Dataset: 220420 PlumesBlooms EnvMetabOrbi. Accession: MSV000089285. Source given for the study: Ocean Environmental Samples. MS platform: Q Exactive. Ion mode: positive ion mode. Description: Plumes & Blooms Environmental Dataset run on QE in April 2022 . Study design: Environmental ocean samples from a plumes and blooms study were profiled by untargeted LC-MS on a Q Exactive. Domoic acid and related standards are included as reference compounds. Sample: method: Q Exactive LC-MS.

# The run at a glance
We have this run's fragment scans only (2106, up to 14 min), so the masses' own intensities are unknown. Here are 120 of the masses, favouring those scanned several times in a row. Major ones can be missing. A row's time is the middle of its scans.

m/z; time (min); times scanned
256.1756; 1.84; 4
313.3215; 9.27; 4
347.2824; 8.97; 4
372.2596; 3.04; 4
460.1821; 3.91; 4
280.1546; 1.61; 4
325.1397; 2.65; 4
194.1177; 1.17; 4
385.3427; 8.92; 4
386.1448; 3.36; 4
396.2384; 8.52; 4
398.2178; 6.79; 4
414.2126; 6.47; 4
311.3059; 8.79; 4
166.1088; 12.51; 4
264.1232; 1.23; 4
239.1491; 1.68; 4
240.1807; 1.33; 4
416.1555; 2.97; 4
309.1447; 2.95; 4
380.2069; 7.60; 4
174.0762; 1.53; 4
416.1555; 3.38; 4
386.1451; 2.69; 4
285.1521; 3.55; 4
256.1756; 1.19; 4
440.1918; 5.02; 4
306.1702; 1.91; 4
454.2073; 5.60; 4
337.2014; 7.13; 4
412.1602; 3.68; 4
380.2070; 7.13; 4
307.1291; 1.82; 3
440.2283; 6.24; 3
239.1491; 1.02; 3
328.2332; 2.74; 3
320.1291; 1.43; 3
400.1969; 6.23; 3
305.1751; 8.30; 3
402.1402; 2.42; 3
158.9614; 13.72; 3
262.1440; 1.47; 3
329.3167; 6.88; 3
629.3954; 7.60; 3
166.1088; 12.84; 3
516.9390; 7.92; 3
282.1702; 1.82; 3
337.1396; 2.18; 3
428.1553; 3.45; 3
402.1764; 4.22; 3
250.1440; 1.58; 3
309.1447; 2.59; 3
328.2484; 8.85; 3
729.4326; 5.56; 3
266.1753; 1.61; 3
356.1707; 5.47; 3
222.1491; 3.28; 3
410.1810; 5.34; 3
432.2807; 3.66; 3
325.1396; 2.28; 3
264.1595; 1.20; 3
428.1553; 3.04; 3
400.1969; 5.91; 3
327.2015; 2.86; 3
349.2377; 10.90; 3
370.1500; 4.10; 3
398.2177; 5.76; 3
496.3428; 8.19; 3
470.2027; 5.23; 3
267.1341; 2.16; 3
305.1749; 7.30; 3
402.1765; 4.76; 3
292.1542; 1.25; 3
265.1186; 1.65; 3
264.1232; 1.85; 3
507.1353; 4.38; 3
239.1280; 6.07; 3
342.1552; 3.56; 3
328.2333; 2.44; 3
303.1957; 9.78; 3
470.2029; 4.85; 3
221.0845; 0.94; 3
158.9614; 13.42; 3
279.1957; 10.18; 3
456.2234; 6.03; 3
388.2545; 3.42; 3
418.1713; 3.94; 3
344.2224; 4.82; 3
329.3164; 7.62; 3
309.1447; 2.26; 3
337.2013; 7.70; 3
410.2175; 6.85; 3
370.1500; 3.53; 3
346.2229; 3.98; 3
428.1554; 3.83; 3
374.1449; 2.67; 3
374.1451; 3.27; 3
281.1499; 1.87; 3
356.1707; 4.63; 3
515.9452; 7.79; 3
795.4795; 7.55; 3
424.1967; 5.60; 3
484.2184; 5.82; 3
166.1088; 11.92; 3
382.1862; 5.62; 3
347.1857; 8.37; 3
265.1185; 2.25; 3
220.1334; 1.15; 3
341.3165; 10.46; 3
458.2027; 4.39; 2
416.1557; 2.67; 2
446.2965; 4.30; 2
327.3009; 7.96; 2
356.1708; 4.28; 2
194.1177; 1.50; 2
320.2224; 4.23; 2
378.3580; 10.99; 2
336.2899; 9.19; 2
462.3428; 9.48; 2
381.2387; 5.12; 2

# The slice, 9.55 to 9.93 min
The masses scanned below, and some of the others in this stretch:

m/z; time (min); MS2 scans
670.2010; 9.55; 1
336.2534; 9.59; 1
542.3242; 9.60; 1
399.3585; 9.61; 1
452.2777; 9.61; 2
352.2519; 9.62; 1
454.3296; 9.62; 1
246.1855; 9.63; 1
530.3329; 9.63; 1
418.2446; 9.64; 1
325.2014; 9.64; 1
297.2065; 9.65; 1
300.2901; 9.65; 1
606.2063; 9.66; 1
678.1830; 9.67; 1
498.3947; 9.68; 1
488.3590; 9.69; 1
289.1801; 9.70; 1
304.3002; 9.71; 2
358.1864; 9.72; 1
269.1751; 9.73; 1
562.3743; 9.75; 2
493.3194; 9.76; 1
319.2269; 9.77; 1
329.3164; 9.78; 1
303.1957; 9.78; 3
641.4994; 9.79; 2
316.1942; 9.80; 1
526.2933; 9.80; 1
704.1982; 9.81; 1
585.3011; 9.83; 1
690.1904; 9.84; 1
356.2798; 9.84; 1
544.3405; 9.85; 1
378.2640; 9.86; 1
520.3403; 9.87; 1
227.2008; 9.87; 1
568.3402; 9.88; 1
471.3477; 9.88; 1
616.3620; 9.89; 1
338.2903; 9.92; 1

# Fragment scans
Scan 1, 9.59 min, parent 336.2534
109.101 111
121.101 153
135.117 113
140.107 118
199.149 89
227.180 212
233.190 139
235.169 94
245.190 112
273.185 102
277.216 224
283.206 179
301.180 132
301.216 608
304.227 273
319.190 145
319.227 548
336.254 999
Composition C20H34NO3+; not identified further.
Annotated peaks: 336.254: precursor | 319.227: C20H31O3+ (loss of NH3) | 304.227: C19H30NO2+ (loss of CH4O) | 301.216: C20H29O2+ (loss of H2O + NH3) | 283.206: C20H27O+ (loss of 2 H2O + NH3) | 277.216: C18H29O2+ (loss of C2H5NO) | 273.185: C18H25O2+ | 245.190: C17H25O+ (loss of C3H9NO2) | 235.169: C15H23O2+ (loss of C5H11NO) | 233.190: C16H25O+ (loss of C4H9NO2) | 227.180: C17H23+ | 135.117: C10H15+ | 121.101: C9H13+ | 109.101: C8H13+

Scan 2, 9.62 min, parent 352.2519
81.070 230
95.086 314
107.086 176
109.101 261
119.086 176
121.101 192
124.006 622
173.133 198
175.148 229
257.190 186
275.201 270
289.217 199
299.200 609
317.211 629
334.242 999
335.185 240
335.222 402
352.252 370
Tentative composition C17H38NO4S+.
Annotated peaks: 352.252: precursor | 334.242: C17H36NO3S+ (loss of H2O) | 175.148: C13H19+ | 173.133: C13H17+ | 124.006: C2H6NO3S+ | 121.101: C9H13+ | 119.086: C9H11+ | 109.101: C8H13+ | 107.086: C8H11+ | 95.086: C7H11+ | 81.070: C6H9+

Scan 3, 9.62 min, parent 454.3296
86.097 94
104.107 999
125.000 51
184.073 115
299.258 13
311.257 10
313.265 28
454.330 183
Likely the lipid LPC O-14:0 (C22H48NO6P, [M+H]+).
Annotated peaks: 454.330: precursor | 184.073: C5H15NO4P+ | 125.000: C2H6O4P+ | 104.107: C5H14NO+ | 86.097: C5H12N+

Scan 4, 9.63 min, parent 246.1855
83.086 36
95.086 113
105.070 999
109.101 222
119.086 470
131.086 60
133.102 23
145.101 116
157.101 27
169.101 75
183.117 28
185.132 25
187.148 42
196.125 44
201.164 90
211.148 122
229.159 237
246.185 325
Composition C16H24NO+; not identified further.
Annotated peaks: 246.185: precursor | 229.159: C16H21O+ (loss of NH3) | 211.148: C16H19+ (loss of H2O + NH3) | 201.164: C15H21+ (loss of CH3NO) | 187.148: C14H19+ (loss of C2H5NO) | 169.101: C13H13+ | 145.101: C11H13+ (loss of C5H11NO) | 131.086: C10H11+ (loss of C6H13NO) | 119.086: C9H11+ (loss of C7H13NO) | 109.101: C8H13+ (loss of C8H11NO) | 105.070: C8H9+ (loss of C8H15NO) | 95.086: C7H11+ (loss of C9H13NO)

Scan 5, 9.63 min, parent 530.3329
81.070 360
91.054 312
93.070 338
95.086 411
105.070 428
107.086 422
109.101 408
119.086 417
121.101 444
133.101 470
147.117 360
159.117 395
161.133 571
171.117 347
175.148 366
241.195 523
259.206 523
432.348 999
Composition C27H48NO9+; not identified further.
Annotated peaks: 259.206: C18H27O+ | 241.195: C18H25+ | 175.148: C13H19+ | 171.117: C13H15+ | 161.133: C12H17+ | 159.117: C12H15+ | 147.117: C11H15+ | 133.101: C10H13+ | 121.101: C9H13+ | 119.086: C9H11+ | 109.101: C8H13+ | 107.086: C8H11+ | 105.070: C8H9+ | 95.086: C7H11+ | 93.070: C7H9+ | 91.054: C7H7+ | 81.070: C6H9+

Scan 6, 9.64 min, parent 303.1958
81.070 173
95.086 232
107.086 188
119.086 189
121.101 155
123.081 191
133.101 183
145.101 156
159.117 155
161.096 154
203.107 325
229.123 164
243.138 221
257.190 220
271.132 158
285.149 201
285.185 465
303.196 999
Composition C19H27O3+; not identified further.
Annotated peaks: 303.196: precursor | 285.185: C19H25O2+ (loss of H2O) | 257.190: C18H25O+ (loss of CH2O2) | 243.138: C16H19O2+ (loss of C3H8O) | 229.123: C15H17O2+ (loss of C4H10O) | 203.107: C13H15O2+ (loss of C6H12O) | 161.096: C11H13O+ (loss of C8H14O2) | 159.117: C12H15+ (loss of C7H12O3) | 145.101: C11H13+ (loss of C8H14O3) | 133.101: C10H13+ (loss of C9H14O3) | 123.081: C8H11O+ (loss of C11H16O2) | 121.101: C9H13+ (loss of C10H14O3) | 119.086: C9H11+ (loss of C10H16O3) | 107.086: C8H11+ (loss of C11H16O3) | 95.086: C7H11+ | 81.070: C6H9+

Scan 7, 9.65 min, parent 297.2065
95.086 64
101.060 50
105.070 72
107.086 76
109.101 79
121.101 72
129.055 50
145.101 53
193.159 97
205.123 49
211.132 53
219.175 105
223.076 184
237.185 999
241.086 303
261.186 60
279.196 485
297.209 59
Tentative composition C17H29O4+.
Annotated peaks: 297.209: precursor | 279.196: C17H27O3+ (loss of H2O) | 261.186: C17H25O2+ (loss of 2 H2O) | 237.185: C15H25O2+ (loss of C2H4O2) | 219.175: C15H23O+ (loss of C2H6O3) | 211.132: C12H19O3+ (loss of C5H10O) | 193.159: C13H21O+ (loss of C4H8O3) | 145.101: C11H13+ | 129.055: C6H9O3+ (loss of C11H20O) | 121.101: C9H13+ (loss of C8H16O4) | 109.101: C8H13+ (loss of C9H16O4) | 107.086: C8H11+ (loss of C9H18O4) | 105.070: C8H9+ (loss of C9H20O4) | 101.060: C5H9O2+ (loss of C12H20O2) | 95.086: C7H11+

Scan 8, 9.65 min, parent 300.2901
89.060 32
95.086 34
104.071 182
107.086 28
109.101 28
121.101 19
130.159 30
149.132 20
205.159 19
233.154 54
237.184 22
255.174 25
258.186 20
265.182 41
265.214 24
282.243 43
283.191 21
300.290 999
Likely formula C18H37NO2 ([M+H]+, ion C18H38NO2+).
Annotated peaks: 300.290: precursor | 149.132: C11H17+ | 130.159: C8H20N+ (loss of C10H18O2) | 121.101: C9H13+ | 109.101: C8H13+ | 107.086: C8H11+ | 104.071: C4H10NO2+ (loss of C14H28) | 95.086: C7H11+

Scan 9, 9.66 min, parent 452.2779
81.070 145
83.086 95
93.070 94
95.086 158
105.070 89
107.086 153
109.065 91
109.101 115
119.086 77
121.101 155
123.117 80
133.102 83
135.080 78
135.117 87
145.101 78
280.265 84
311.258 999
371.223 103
Lipid: LPE 16:1 (C21H42NO7P, [M+H]+). The chain is known only by its carbons and double bonds.
Annotated peaks: 371.223: C19H34NO4P+• | 311.258: C19H35O3+ (loss of C2H8NO4P) | 145.101: C11H13+ | 135.117: C10H15+ | 135.080: C9H11O+ | 133.102: C10H13+ | 123.117: C9H15+ | 121.101: C9H13+ | 119.086: C9H11+ | 109.101: C8H13+ | 109.065: C7H9O+ | 107.086: C8H11+ | 105.070: C8H9+ | 95.086: C7H11+ | 93.070: C7H9+ | 83.086: C6H11+ | 81.070: C6H9+

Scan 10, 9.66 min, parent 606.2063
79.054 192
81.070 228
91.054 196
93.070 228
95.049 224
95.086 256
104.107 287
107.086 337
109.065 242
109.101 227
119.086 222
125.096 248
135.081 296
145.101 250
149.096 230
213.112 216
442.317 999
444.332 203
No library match. No formula scored well. Small ions: 149.096 C10H13O+, 145.101 C11H13+, 135.081 C9H11O+, 125.096 C8H13O+, 119.086 C9H11+, 109.101 C8H13+, 109.065 C7H9O+, 107.086 C8H11+, 104.107 C5H14NO+, 95.086 C7H11+, 95.049 C6H7O+, 93.070 C7H9+, 91.054 C7H7+, 81.070 C6H9+, 79.054 C6H7+.

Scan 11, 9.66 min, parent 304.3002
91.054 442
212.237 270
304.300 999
[M]+ of C21H38N: Benzododecinium, CCCCCCCCCCCC[N+](C)(C)Cc1ccccc1, or an isomer much like it. Likely class: Benzene and substituted derivatives.
Annotated peaks: 304.300: precursor | 212.237: C14H30N+ (loss of C7H8) | 91.054: C7H7+

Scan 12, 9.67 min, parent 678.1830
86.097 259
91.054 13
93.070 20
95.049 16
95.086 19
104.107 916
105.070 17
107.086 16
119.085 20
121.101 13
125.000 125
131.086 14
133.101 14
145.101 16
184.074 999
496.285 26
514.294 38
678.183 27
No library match. Formula candidates: C34H32NO14+, score 0.34. Small ions: 104.107 C5H14NO+, 86.097 C5H12N+.

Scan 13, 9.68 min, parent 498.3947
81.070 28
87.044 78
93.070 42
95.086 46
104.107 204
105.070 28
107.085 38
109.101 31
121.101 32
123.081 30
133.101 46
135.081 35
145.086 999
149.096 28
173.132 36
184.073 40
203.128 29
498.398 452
Tentative composition C32H52NO3+.
Possible structures for C32H51NO3 [M+H]+ (probability): C=C(C)C1CCC2(COC(C)=O)CCC3(C)C(CCC4C5(C)CCC(=NO)C(C)(C)C5CCC43C)C12 0.15 | C=C(C)C1CCC2(C=NO)CCC3(C)C(CCC4C5(C)CCC(OC(C)=O)C(C)(C)C5CCC43C)C12 0.06 | something else 0.79
Annotated peaks: 498.398: precursor | 145.086: C7H13O3+ | 133.101: C10H13+ | 104.107: C5H14NO+ | 95.086: C7H11+ | 93.070: C7H9+ | 87.044: C4H7O2+

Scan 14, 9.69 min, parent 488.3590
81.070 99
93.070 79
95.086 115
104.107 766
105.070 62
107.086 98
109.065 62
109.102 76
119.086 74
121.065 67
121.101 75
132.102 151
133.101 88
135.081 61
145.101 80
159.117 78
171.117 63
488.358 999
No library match. Formula candidates: C26H50NO7+, score 0.80. Under C26H50NO7+: assigned product ions: 171.117 C13H15+, 159.117 C12H15+, 145.101 C11H13+, 135.081 C9H11O+, 133.101 C10H13+, 132.102 C6H14NO2+, 121.101 C9H13+, 121.065 C8H9O+, 119.086 C9H11+, 109.102 C8H13+, 109.065 C7H9O+, 107.086 C8H11+, 105.070 C8H9+, 104.107 C5H14NO+, 95.086 C7H11+, 93.070 C7H9+, 81.070 C6H9+.

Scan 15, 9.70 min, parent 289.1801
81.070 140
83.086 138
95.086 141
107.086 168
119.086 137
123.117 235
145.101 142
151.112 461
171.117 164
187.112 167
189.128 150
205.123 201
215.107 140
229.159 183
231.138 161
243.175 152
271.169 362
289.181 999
Composition C18H25O3+; not identified further.
Annotated peaks: 289.181: precursor | 271.169: C18H23O2+ (loss of H2O) | 243.175: C17H23O+ (loss of CH2O2) | 231.138: C15H19O2+ (loss of C3H6O) | 229.159: C16H21O+ (loss of C2H4O2) | 215.107: C14H15O2+ (loss of C4H10O) | 205.123: C13H17O2+ (loss of C5H8O) | 189.128: C13H17O+ (loss of C5H8O2) | 187.112: C13H15O+ (loss of C5H10O2) | 171.117: C13H15+ (loss of C5H10O3) | 151.112: C10H15O+ (loss of C8H10O2) | 145.101: C11H13+ (loss of C7H12O3) | 123.117: C9H15+ (loss of C9H10O3) | 119.086: C9H11+ (loss of C9H14O3) | 107.086: C8H11+ (loss of C10H14O3) | 95.086: C7H11+ (loss of C11H14O3) | 83.086: C6H11+ | 81.070: C6H9+

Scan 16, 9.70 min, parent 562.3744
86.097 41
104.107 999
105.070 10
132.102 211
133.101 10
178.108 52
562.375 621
Tentative composition C32H52NO7+. Likely class: Glycerolipids.
Annotated peaks: 562.375: precursor | 178.108: C7H16NO4+ | 132.102: C6H14NO2+ | 104.107: C5H14NO+ | 86.097: C5H12N+

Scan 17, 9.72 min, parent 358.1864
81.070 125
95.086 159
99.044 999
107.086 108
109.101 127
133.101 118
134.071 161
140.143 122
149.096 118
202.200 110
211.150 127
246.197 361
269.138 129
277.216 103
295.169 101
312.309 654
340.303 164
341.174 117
Likely formula C17H24O7 ([M+NH4]+, ion C17H28NO7+). This scan alone may not settle the call.
Annotated peaks: 269.138: C14H21O5+ (loss of C3H7NO2) | 149.096: C10H13O+ | 133.101: C10H13+ | 109.101: C8H13+ | 107.086: C8H11+ | 99.044: C5H7O2+ | 95.086: C7H11+ | 81.070: C6H9+

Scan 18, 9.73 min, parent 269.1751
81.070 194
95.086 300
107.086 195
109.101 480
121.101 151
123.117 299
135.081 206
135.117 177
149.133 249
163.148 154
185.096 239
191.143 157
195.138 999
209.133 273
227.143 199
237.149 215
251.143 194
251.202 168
Composition C15H25O4+; not identified further. This scan alone may not settle the call.
Annotated peaks: 237.149: C14H21O3+ (loss of CH4O) | 195.138: C12H19O2+ (loss of C3H6O2) | 191.143: C13H19O+ (loss of C2H6O3) | 185.096: C13H13O+ | 163.148: C12H19+ (loss of C3H6O4) | 149.133: C11H17+ (loss of C4H8O4) | 135.117: C10H15+ (loss of C5H10O4) | 135.081: C9H11O+ (loss of C6H14O3) | 123.117: C9H15+ (loss of C6H10O4) | 121.101: C9H13+ (loss of C6H12O4) | 109.101: C8H13+ (loss of C7H12O4) | 107.086: C8H11+ (loss of C7H14O4) | 95.086: C7H11+ (loss of C8H14O4) | 81.070: C6H9+ (loss of C9H16O4)

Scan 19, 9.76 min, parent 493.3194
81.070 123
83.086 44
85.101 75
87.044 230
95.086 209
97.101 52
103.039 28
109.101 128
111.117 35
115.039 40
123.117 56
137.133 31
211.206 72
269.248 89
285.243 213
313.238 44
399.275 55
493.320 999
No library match. Formula candidates: C25H49O7S+, score 0.79. If right, neutral C25H48O7S, [M+H]+. Under C25H49O7S+: fragment formulas: 399.275 C22H39O6+, 313.238 C18H33O4+, 285.243 C17H33O3+, 269.248 C17H33O2+, 211.206 C14H27O+, 137.133 C10H17+, 123.117 C9H15+, 115.039 C5H7O3+, 111.117 C8H15+, 109.101 C8H13+, 103.039 C4H7O3+, 97.101 C7H13+, 95.086 C7H11+, 87.044 C4H7O2+, 85.101 C6H13+, 83.086 C6H11+, 81.070 C6H9+.

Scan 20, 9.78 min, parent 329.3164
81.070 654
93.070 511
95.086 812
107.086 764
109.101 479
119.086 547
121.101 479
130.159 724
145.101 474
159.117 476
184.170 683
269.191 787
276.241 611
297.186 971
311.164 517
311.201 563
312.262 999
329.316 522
Tentative composition C19H41N2O2+. This spectrum alone may not be enough to confirm it.
Annotated peaks: 329.316: precursor | 184.170: C11H22NO+ (loss of C8H19NO) | 159.117: C12H15+ | 145.101: C11H13+ | 130.159: C8H20N+ (loss of C11H21NO2) | 121.101: C9H13+ | 119.086: C9H11+ | 109.101: C8H13+ | 107.086: C8H11+ | 95.086: C7H11+ | 93.070: C7H9+ | 81.070: C6H9+

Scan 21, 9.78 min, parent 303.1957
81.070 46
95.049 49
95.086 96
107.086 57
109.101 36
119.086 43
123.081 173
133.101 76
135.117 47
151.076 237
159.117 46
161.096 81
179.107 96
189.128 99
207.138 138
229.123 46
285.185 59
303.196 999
Composition C19H27O3+; not identified further.
Annotated peaks: 303.196: precursor | 285.185: C19H25O2+ (loss of H2O) | 229.123: C15H17O2+ (loss of C4H10O) | 207.138: C13H19O2+ (loss of C6H8O) | 189.128: C13H17O+ (loss of C6H10O2) | 179.107: C11H15O2+ (loss of C8H12O) | 161.096: C11H13O+ (loss of C8H14O2) | 159.117: C12H15+ (loss of C7H12O3) | 151.076: C9H11O2+ (loss of C10H16O) | 135.117: C10H15+ (loss of C9H12O3) | 133.101: C10H13+ (loss of C9H14O3) | 123.081: C8H11O+ (loss of C11H16O2) | 119.086: C9H11+ (loss of C10H16O3) | 109.101: C8H13+ (loss of C11H14O3) | 107.086: C8H11+ (loss of C11H16O3) | 95.086: C7H11+ | 95.049: C6H7O+ | 81.070: C6H9+

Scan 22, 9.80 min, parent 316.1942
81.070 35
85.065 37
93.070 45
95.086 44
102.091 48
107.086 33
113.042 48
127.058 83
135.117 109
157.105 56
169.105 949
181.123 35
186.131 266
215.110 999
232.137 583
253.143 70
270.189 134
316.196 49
Likely formula C16H29NO3S ([M+H]+, ion C16H30NO3S+).
Annotated peaks: 316.196: precursor | 270.189: C15H28NOS+ (loss of CH2O2) | 232.137: C11H22NO2S+ (loss of C5H8O) | 215.110: C11H19O2S+ (loss of C5H11NO) | 186.131: C10H20NS+ (loss of C6H10O3) | 169.105: C10H17S+ (loss of C6H13NO3) | 157.105: C9H17S+ (loss of C7H13NO3) | 135.117: C10H15+ (loss of C6H15NO3S) | 127.058: C7H11S+ (loss of C9H19NO3) | 113.042: C6H9S+ | 102.091: C5H12NO+ | 95.086: C7H11+ | 93.070: C7H9+

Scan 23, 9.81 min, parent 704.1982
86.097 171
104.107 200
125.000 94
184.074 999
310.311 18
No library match. No formula scored well. Small ions: 104.107 C5H14NO+, 86.097 C5H12N+.

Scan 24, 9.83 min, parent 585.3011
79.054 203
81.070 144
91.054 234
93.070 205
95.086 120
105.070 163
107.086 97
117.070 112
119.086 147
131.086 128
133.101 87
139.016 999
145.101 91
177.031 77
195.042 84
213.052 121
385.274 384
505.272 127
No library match. No formula scored well. Small ions: 145.101 C11H13+, 133.101 C10H13+, 131.086 C10H11+, 119.086 C9H11+, 117.070 C9H9+, 107.086 C8H11+, 105.070 C8H9+, 95.086 C7H11+, 93.070 C7H9+, 91.054 C7H7+, 81.070 C6H9+, 79.054 C6H7+.

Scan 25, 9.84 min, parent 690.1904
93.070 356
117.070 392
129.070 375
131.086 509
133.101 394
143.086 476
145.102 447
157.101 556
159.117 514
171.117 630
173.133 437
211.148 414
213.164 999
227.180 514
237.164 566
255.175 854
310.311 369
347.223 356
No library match. Formula candidates: C23H41NNaO19S+, score 0.11. Small ions: 173.133 C13H17+, 171.117 C13H15+, 159.117 C12H15+, 157.101 C12H13+, 145.102 C11H13+, 143.086 C11H11+, 133.101 C10H13+, 131.086 C10H11+, 129.070 C10H9+, 117.070 C9H9+, 93.070 C7H9+.

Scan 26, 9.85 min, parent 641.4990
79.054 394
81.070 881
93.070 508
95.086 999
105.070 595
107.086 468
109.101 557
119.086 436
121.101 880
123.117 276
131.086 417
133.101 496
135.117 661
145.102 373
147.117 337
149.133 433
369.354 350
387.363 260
Likely formula C37H68O8 ([M+H]+, ion C37H69O8+).
Annotated peaks: 387.363: C27H47O+ | 149.133: C11H17+ | 147.117: C11H15+ | 145.102: C11H13+ | 135.117: C10H15+ | 133.101: C10H13+ | 131.086: C10H11+ | 123.117: C9H15+ | 121.101: C9H13+ | 119.086: C9H11+ | 109.101: C8H13+ | 107.086: C8H11+ | 105.070: C8H9+ | 95.086: C7H11+ | 93.070: C7H9+ | 81.070: C6H9+ | 79.054: C6H7+

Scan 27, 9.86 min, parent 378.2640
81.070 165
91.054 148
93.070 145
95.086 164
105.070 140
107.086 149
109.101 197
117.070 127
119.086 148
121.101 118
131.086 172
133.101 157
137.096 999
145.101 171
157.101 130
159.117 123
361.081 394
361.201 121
Likely formula C22H32O4 ([M+NH4]+, ion C22H36NO4+).
Possible structures for C22H32O4 [M+NH4]+ (probability): Iloprost, CC#CCC(C)C(O)C=CC1C(O)CC2CC(=CCCCC(=O)O)CC21 0.45 | something else 0.55
Annotated peaks: 159.117: C12H15+ | 157.101: C12H13+ | 145.101: C11H13+ | 137.096: C9H13O+ | 133.101: C10H13+ | 131.086: C10H11+ | 121.101: C9H13+ | 119.086: C9H11+ | 117.070: C9H9+ | 109.101: C8H13+ | 107.086: C8H11+ | 105.070: C8H9+ | 95.086: C7H11+ | 93.070: C7H9+ | 91.054: C7H7+ | 81.070: C6H9+

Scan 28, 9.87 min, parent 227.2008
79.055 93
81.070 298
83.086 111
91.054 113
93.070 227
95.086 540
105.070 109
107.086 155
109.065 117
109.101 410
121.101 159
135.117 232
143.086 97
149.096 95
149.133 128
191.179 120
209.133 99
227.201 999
Likely formula C14H26O2 ([M+H]+, ion C14H27O2+).
Possible structures for C14H26O2 [M+H]+ (probability): 14-hydroxytetradec-9-en-2-one, CC(=O)CCCCCCC=CCCCCO 0.12 | something else 0.88
Annotated peaks: 227.201: precursor | 191.179: C14H23+ (loss of 2 H2O) | 149.133: C11H17+ | 121.101: C9H13+ | 109.101: C8H13+ (loss of C6H14O2) | 109.065: C7H9O+ | 107.086: C8H11+ | 105.070: C8H9+ | 95.086: C7H11+ (loss of C7H16O2) | 93.070: C7H9+ | 91.054: C7H7+ | 83.086: C6H11+ (loss of C8H16O2) | 81.070: C6H9+ (loss of C8H18O2) | 79.055: C6H7+

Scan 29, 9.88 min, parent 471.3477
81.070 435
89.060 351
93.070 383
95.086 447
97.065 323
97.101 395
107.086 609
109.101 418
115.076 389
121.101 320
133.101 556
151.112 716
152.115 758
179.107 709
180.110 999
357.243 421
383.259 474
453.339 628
Likely formula C30H46O4 ([M+H]+, ion C30H47O4+).
Annotated peaks: 383.259: C25H35O3+ (loss of C5H12O) | 357.243: C23H33O3+ (loss of C7H14O) | 179.107: C11H15O2+ | 151.112: C10H15O+ | 133.101: C10H13+ | 121.101: C9H13+ | 115.076: C6H11O2+ | 109.101: C8H13+ | 107.086: C8H11+ | 97.101: C7H13+ | 97.065: C6H9O+ | 95.086: C7H11+ | 93.070: C7H9+ | 81.070: C6H9+

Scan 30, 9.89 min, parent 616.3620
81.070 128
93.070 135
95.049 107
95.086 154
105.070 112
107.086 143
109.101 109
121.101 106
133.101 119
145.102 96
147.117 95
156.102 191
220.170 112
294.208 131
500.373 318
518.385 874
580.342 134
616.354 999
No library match. No formula scored well. Neutral losses: H3PO4 to 518.385. Small ions: 156.102 C8H14NO2+, 147.117 C11H15+, 133.101 C10H13+, 121.101 C9H13+, 109.101 C8H13+, 107.086 C8H11+, 105.070 C8H9+, 95.086 C7H11+, 95.049 C6H7O+, 93.070 C7H9+, 81.070 C6H9+.

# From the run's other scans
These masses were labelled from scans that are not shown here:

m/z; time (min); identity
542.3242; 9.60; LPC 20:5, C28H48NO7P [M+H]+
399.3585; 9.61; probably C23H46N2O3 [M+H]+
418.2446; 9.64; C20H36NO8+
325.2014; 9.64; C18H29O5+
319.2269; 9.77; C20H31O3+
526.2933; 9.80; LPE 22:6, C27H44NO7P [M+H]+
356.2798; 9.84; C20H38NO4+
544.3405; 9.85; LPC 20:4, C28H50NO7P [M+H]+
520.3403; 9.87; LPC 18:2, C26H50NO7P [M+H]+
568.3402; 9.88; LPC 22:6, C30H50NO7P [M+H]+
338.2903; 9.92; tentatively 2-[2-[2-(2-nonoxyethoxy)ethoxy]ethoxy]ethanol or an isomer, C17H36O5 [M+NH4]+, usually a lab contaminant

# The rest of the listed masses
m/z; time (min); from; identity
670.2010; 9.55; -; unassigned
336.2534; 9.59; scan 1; C20H34NO3+
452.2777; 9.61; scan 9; LPE 16:1, C21H42NO7P [M+H]+
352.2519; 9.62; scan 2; tentatively C17H38NO4S+
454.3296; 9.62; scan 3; likely LPC O-14:0, C22H48NO6P [M+H]+
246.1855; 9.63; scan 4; C16H24NO+
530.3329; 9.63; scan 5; C27H48NO9+
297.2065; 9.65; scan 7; tentatively C17H29O4+
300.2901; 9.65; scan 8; probably C18H37NO2 [M+H]+
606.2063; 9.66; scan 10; unassigned
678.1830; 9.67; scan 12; unassigned
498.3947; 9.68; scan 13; tentatively C32H52NO3+
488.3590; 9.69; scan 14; unassigned
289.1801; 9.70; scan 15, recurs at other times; C18H25O3+ (perhaps background, or a peak's tail)
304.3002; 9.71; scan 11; Benzododecinium or an isomer, C21H38N [M]+, usually a lab contaminant
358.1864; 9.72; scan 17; probably C17H24O7 [M+NH4]+
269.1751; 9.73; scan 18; probably C15H25O4+
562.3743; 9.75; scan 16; tentatively C32H52NO7+
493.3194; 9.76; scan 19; unassigned
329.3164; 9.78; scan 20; tentatively C19H41N2O2+
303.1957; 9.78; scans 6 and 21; C19H27O3+
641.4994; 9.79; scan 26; probably C37H68O8 [M+H]+
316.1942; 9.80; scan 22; probably C16H29NO3S [M+H]+
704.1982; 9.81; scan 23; unassigned
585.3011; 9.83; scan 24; unassigned
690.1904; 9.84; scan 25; unassigned
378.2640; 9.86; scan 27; probably C22H32O4 [M+NH4]+
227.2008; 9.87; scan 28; probably C14H26O2 [M+H]+
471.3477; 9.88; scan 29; probably C30H46O4 [M+H]+
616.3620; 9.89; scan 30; unassigned